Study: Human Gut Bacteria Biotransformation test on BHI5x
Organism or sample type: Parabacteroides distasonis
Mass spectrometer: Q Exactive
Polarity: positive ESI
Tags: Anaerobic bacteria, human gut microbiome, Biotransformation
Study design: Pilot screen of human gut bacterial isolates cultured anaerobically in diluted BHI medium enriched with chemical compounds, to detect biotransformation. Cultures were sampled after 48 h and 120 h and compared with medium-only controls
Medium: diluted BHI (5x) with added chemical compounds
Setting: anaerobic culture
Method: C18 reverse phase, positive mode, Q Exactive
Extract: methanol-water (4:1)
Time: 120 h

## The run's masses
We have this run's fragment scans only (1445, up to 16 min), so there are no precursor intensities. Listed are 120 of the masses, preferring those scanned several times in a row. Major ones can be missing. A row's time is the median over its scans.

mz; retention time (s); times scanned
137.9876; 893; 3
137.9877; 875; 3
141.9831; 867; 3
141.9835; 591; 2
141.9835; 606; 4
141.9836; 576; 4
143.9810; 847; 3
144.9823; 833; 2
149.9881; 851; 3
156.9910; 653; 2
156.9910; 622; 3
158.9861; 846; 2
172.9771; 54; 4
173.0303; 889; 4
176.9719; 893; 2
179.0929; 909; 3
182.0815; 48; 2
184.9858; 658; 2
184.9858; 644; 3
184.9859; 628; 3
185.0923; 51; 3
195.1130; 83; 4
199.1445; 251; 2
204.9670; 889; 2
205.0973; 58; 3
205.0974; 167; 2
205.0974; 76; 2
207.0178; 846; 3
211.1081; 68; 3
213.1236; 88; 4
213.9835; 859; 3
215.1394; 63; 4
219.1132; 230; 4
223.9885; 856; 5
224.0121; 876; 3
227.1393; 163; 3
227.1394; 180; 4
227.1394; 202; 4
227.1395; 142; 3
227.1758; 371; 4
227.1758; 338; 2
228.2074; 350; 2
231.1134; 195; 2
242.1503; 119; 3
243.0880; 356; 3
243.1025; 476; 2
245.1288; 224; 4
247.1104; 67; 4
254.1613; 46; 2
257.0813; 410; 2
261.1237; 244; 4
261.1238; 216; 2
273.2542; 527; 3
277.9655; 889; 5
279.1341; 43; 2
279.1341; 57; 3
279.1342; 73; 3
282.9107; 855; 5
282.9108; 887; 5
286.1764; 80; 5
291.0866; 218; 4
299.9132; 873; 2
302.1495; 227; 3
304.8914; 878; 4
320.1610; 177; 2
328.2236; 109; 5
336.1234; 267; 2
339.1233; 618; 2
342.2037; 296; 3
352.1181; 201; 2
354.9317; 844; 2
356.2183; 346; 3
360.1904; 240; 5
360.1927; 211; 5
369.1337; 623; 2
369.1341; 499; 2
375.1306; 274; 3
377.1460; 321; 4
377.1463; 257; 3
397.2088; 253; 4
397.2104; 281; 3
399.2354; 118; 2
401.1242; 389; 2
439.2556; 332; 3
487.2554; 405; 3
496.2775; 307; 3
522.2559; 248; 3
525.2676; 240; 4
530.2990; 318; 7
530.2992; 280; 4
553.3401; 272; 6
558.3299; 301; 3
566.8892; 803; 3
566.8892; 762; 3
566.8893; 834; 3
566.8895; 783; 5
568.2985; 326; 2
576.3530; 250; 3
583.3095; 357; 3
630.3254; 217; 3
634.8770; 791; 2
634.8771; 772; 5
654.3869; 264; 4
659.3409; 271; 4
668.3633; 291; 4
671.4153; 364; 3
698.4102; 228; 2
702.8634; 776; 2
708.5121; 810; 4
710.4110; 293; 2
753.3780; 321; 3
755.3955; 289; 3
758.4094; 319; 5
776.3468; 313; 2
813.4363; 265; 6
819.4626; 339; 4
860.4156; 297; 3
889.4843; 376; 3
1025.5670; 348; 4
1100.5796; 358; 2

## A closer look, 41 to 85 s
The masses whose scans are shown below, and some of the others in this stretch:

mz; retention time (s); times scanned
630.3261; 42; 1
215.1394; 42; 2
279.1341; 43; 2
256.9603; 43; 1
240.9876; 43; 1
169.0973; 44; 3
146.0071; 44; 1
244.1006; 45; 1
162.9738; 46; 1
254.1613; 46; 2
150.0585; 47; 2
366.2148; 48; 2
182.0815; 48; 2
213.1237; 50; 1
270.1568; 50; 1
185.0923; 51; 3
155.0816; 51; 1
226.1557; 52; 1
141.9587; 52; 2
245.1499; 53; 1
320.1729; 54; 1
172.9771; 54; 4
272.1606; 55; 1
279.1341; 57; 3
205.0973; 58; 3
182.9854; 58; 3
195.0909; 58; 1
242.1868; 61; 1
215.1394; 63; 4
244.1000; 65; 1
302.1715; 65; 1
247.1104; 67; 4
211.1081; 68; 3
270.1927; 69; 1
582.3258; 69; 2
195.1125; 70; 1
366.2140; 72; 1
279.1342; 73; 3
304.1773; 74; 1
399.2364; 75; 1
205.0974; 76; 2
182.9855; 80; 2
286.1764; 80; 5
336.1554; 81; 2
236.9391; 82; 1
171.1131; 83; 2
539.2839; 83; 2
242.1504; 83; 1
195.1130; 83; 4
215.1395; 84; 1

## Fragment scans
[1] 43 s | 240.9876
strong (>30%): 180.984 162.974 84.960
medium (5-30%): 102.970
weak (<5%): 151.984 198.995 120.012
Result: Reads as inorganic or metal-containing ion. (p = 0.80)

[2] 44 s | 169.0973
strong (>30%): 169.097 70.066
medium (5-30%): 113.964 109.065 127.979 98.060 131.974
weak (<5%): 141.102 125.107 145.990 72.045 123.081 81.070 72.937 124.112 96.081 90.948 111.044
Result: [M+H]+ of C8H12N2O2; best candidate, uncertain: Cyclo(-Ala-Pro), CC1N=C(O)C2CCCN2C1=O. (p = 0.70).
Structure candidates for C8H12N2O2 [M+H]+, most likely first:
  Cyclo(-Ala-Pro), CC1N=C(O)C2CCCN2C1=O, p=70%
  something else, p=30%
Annotated peaks:
  70.066 = C4H8N+ loss of C4H5NO2
  72.045 = C3H6NO+ loss of C5H7NO
  81.070 = C6H9+ loss of C2H4N2O2
  96.081 = C6H10N+ loss of C2H3NO2
  98.060 = C5H8NO+ loss of C3H5NO
  109.065 = C7H9O+ loss of CH4N2O
  125.107 = C7H13N2+ loss of CO2
  141.102 = C7H13N2O+ loss of CO
  169.097 = C8H13N2O2+ (precursor)

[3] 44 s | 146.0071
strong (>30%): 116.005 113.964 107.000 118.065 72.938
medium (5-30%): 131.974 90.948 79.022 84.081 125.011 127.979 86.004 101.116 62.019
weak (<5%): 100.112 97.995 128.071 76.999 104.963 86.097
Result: No formula scored well. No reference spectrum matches.

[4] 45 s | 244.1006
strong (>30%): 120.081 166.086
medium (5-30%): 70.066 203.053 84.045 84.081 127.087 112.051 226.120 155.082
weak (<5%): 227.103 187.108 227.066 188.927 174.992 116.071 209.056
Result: Ranked ion formulas (unconfirmed): C11H18NO3S+, score 0.54. The first would be C11H17NO3S as [M+H]+. Under C11H18NO3S+: assigned product ions: 166.086 C9H12NO2+, 120.081 C8H10N+, 84.081 C5H10N+, 84.045 C4H6NO+, 70.066 C4H8N+. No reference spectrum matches.

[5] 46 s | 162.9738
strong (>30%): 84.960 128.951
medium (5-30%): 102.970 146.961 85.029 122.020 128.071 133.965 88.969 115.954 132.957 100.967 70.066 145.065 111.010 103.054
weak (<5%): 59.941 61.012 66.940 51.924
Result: Reads as inorganic or metal-containing ion. (p = 0.80)

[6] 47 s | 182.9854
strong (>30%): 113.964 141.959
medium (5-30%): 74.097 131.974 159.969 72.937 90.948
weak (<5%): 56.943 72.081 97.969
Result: Reads as inorganic or metal-containing ion. (p = 0.80)

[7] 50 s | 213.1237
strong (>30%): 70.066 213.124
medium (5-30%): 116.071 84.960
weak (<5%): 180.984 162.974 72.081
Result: [M+H]+ of C10H16N2O3; a weak lead is Pro-Pro, O=C(O)C1CCCN1C(=O)C1CCCN1 or something close to it. (p = 0.58). Class: Carboxylic acids and derivatives.
Annotated peaks:
  70.066 = C4H8N+
  116.071 = C5H10NO2+ loss of C5H7NO
  213.124 = C10H17N2O3+ (precursor)

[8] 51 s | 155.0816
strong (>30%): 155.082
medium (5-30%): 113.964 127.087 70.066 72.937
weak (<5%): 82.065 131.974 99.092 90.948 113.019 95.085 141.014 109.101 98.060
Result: Ion formula C7H11N2O2+; adduct and structure open. (p = 0.99).
Annotated peaks:
  70.066 = C4H8N+ loss of C3H3NO2
  82.065 = C5H8N+ loss of C2H3NO2
  98.060 = C5H8NO+ loss of C2H3NO
  99.092 = C5H11N2+ loss of C2O2
  127.087 = C6H11N2O+ loss of CO
  155.082 = C7H11N2O2+ (precursor)

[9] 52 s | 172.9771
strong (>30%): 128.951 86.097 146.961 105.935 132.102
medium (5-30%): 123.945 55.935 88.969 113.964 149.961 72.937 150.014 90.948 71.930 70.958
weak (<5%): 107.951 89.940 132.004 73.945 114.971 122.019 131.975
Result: Reads as inorganic or metal-containing ion. (p = 0.80)

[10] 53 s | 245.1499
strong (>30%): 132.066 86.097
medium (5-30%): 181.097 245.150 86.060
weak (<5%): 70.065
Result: [M+H]+ of C11H20N2O4; a weak lead is CC(C)CC(N)C(=O)N1CC(O)CC1C(=O)O or something close to it. (p = 0.69). Class: Carboxylic acids and derivatives.
Annotated peaks:
  86.060 = C4H8NO+
  86.097 = C5H12N+
  132.066 = C5H10NO3+
  181.097 = C9H13N2O2+
  245.150 = C11H21N2O4+ (precursor)

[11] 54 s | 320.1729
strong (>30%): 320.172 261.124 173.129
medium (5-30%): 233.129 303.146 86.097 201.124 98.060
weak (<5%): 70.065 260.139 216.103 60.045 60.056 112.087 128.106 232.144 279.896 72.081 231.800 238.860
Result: Likely N=C(N)NCCCC1NC(=O)C(Cc2ccc(O)cc2)NC1=O or a close isomer (C15H21N5O3, [M+H]+). (p = 0.71).
Annotated peaks:
  60.045 = C2H6NO+
  70.065 = C4H8N+
  86.097 = C5H12N+
  98.060 = C5H8NO+
  112.087 = C5H10N3+
  128.106 = C7H14NO+
  173.129 = C8H17N2O2+
  201.124 = C9H17N2O3+
  216.103 = C13H14NO2+
  233.129 = C13H17N2O2+ loss of C2H5N3O
  261.124 = C14H17N2O3+ loss of CH5N3
  303.146 = C15H19N4O3+ loss of NH3
  320.172 = C15H22N5O3+ (precursor)

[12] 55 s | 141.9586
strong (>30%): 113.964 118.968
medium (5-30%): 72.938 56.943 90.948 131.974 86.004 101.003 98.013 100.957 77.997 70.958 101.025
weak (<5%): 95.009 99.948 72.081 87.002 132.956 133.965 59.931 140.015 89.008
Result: Reads as inorganic or metal-containing ion. (p = 0.80)

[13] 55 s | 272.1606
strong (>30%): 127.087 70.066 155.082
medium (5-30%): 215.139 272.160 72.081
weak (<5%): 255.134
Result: [M+H]+ of C12H21N3O4; a weak lead is Gly-Pro-Val, CC(C)C(NC(=O)C1CCCN1C(=O)CN)C(=O)O or something close to it. (p = 0.57).
Annotated peaks:
  70.066 = C4H8N+
  72.081 = C4H10N+
  127.087 = C6H11N2O+
  155.082 = C7H11N2O2+
  215.139 = C10H19N2O3+ loss of C2H3NO
  255.134 = C12H19N2O4+ loss of NH3
  272.160 = C12H22N3O4+ (precursor)

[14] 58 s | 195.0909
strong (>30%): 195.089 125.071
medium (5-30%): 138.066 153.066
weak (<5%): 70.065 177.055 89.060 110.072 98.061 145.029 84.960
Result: Low-mass fragments fit 70.065 C4H8N+. No formula scored well. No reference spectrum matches.

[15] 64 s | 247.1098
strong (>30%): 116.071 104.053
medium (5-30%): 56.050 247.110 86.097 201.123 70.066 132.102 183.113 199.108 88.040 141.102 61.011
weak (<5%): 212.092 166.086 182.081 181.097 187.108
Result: Low-mass fragments fit 141.102 C7H13N2O+, 132.102 C6H14NO2+, 116.071 C5H10NO2+, 88.040 C3H6NO2+, 86.097 C5H12N+, 70.066 C4H8N+. No formula scored well. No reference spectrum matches.

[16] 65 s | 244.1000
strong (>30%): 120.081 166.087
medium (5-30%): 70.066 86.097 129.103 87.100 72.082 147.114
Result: Low-mass fragments fit 166.087 C9H12NO2+, 120.081 C8H10N+, 86.097 C5H12N+, 70.066 C4H8N+. Ranked ion formulas (unconfirmed): C11H18NO3S+, score 0.39. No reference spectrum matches.

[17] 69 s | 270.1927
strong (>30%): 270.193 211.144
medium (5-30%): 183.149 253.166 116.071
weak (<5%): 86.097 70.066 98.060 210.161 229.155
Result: [M+H]+ of C12H23N5O2; a weak lead is cyclo(L-Leu-Arg), CC(C)CC1NC(=O)C(CCCNC(=N)N)NC1=O or something close to it. (p = 0.51). Class: Carboxylic acids and derivatives.
Structure candidates for C12H23N5O2 [M+H]+, most likely first:
  cyclo(L-Leu-Arg), CC(C)CC1NC(=O)C(CCCNC(=N)N)NC1=O, p=36%
  CCC(C)C1NC(=O)C(CCCNC(=N)N)NC1=O (in silico), p=8%
  something else, p=56%
Annotated peaks:
  70.066 = C4H8N+
  86.097 = C5H12N+
  98.060 = C5H8NO+
  116.071 = C5H10NO2+
  183.149 = C10H19N2O+ loss of C2H5N3O
  210.161 = C11H20N3O+ loss of CH4N2O
  211.144 = C11H19N2O2+ loss of CH5N3
  253.166 = C12H21N4O2+ loss of NH3
  270.193 = C12H24N5O2+ (precursor)

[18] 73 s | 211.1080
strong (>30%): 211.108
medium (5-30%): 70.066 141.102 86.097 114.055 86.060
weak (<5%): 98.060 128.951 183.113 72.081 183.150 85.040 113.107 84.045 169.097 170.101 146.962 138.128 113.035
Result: [M+H]+ of C10H14N2O3; a weak lead is Cyclic-Pro-hyp, O=C1C2CC(O)CN2C(=O)C2CCCN12 or something close to it. (p = 0.69).
Annotated peaks:
  70.066 = C4H8N+
  72.081 = C4H10N+
  84.045 = C4H6NO+
  85.040 = C3H5N2O+
  86.060 = C4H8NO+
  86.097 = C5H12N+
  98.060 = C5H8NO+
  113.107 = C6H13N2+ loss of C4H2O3
  114.055 = C5H8NO2+ loss of C5H7NO
  141.102 = C7H13N2O+ loss of C3H2O2
  169.097 = C8H13N2O2+ loss of C2H2O
  183.113 = C9H15N2O2+ loss of CO
  211.108 = C10H15N2O3+ (precursor)

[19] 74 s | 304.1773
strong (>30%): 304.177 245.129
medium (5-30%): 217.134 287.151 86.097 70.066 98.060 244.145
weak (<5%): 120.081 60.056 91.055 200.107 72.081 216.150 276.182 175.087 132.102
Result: Likely N=C(N)NCCCC1NC(=O)C(Cc2ccccc2)NC1=O or a close isomer (C15H21N5O2, [M+H]+). (p = 0.74).
Annotated peaks:
  70.066 = C4H8N+
  86.097 = C5H12N+
  98.060 = C5H8NO+
  120.081 = C8H10N+
  217.134 = C13H17N2O+ loss of C2H5N3O
  244.145 = C14H18N3O+ loss of CH4N2O
  245.129 = C14H17N2O2+ loss of CH5N3
  287.151 = C15H19N4O2+ loss of NH3
  304.177 = C15H22N5O2+ (precursor)

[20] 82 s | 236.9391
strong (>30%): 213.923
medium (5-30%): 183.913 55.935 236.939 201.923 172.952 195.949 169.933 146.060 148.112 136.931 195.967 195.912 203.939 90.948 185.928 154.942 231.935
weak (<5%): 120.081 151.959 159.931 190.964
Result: Reads as inorganic or metal-containing ion. (p = 0.80)

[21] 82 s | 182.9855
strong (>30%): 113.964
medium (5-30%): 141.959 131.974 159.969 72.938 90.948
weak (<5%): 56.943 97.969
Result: Reads as inorganic or metal-containing ion. (p = 0.80)

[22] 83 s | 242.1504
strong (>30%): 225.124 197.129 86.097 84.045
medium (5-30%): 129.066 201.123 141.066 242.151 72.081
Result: [M+H]+ of C11H19N3O3; a weak lead is CC(C)CC1NC(=O)C(CCC(N)=O)NC1=O or something close to it. (p = 0.64). Class: Carboxylic acids and derivatives.
Annotated peaks:
  72.081 = C4H10N+
  84.045 = C4H6NO+
  86.097 = C5H12N+
  129.066 = C5H9N2O2+
  141.066 = C6H9N2O2+
  197.129 = C10H17N2O2+ loss of CH3NO
  201.123 = C9H17N2O3+ loss of C2H3N
  225.124 = C11H17N2O3+ loss of NH3
  242.151 = C11H20N3O3+ (precursor)

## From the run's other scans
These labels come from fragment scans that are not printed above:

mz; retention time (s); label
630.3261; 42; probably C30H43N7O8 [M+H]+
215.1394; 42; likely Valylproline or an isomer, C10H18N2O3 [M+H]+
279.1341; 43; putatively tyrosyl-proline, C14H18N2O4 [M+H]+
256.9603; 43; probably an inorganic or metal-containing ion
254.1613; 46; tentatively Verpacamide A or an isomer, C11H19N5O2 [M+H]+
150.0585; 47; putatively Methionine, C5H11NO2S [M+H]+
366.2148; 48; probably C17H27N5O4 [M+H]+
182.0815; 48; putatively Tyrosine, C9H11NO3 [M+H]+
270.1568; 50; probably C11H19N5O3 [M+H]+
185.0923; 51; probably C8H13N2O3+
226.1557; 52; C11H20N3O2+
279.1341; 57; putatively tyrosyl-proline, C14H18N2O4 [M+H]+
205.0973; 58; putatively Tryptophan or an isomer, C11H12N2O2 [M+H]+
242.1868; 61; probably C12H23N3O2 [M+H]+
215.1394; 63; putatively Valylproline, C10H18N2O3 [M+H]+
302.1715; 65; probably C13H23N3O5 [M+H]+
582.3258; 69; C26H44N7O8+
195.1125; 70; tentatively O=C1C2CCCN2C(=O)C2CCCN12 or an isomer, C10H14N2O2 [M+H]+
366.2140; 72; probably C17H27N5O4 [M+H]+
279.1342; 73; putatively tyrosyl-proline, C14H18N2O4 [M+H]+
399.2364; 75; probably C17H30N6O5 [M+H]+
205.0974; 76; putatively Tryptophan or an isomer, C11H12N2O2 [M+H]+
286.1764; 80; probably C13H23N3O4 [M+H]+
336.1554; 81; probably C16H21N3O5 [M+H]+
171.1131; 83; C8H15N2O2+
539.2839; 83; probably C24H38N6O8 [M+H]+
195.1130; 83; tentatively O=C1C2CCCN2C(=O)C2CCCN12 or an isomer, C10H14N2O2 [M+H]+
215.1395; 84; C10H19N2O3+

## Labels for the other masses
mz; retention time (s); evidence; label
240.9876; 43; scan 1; probably an inorganic or metal-containing ion
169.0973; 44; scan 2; tentatively Cyclo(-Ala-Pro), C8H12N2O2 [M+H]+
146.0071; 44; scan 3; unlabelled
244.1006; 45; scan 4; unlabelled
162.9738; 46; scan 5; probably an inorganic or metal-containing ion
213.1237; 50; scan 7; tentatively Pro-Pro or an isomer, C10H16N2O3 [M+H]+
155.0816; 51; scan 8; C7H11N2O2+
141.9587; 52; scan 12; probably an inorganic or metal-containing ion
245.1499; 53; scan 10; tentatively CC(C)CC(N)C(=O)N1CC(O)CC1C(=O)O or an isomer, C11H20N2O4 [M+H]+
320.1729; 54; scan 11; likely N=C(N)NCCCC1NC(=O)C(Cc2ccc(O)cc2)NC1=O or an isomer, C15H21N5O3 [M+H]+
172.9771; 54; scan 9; probably an inorganic or metal-containing ion
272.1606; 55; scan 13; tentatively Gly-Pro-Val or an isomer, C12H21N3O4 [M+H]+
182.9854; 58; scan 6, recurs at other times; probably an inorganic or metal-containing ion (perhaps background, or a peak's tail)
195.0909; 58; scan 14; unlabelled
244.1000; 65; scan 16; unlabelled
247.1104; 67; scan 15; unlabelled
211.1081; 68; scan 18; tentatively Cyclic-Pro-hyp or an isomer, C10H14N2O3 [M+H]+
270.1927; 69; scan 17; tentatively cyclo(L-Leu-Arg) or an isomer, C12H23N5O2 [M+H]+
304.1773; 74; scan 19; likely N=C(N)NCCCC1NC(=O)C(Cc2ccccc2)NC1=O or an isomer, C15H21N5O2 [M+H]+
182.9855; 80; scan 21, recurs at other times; probably an inorganic or metal-containing ion (perhaps background, or a peak's tail)
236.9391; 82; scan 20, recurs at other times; probably an inorganic or metal-containing ion (perhaps background, or a peak's tail)
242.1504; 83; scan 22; tentatively CC(C)CC1NC(=O)C(CCC(N)=O)NC1=O or an isomer, C11H19N3O3 [M+H]+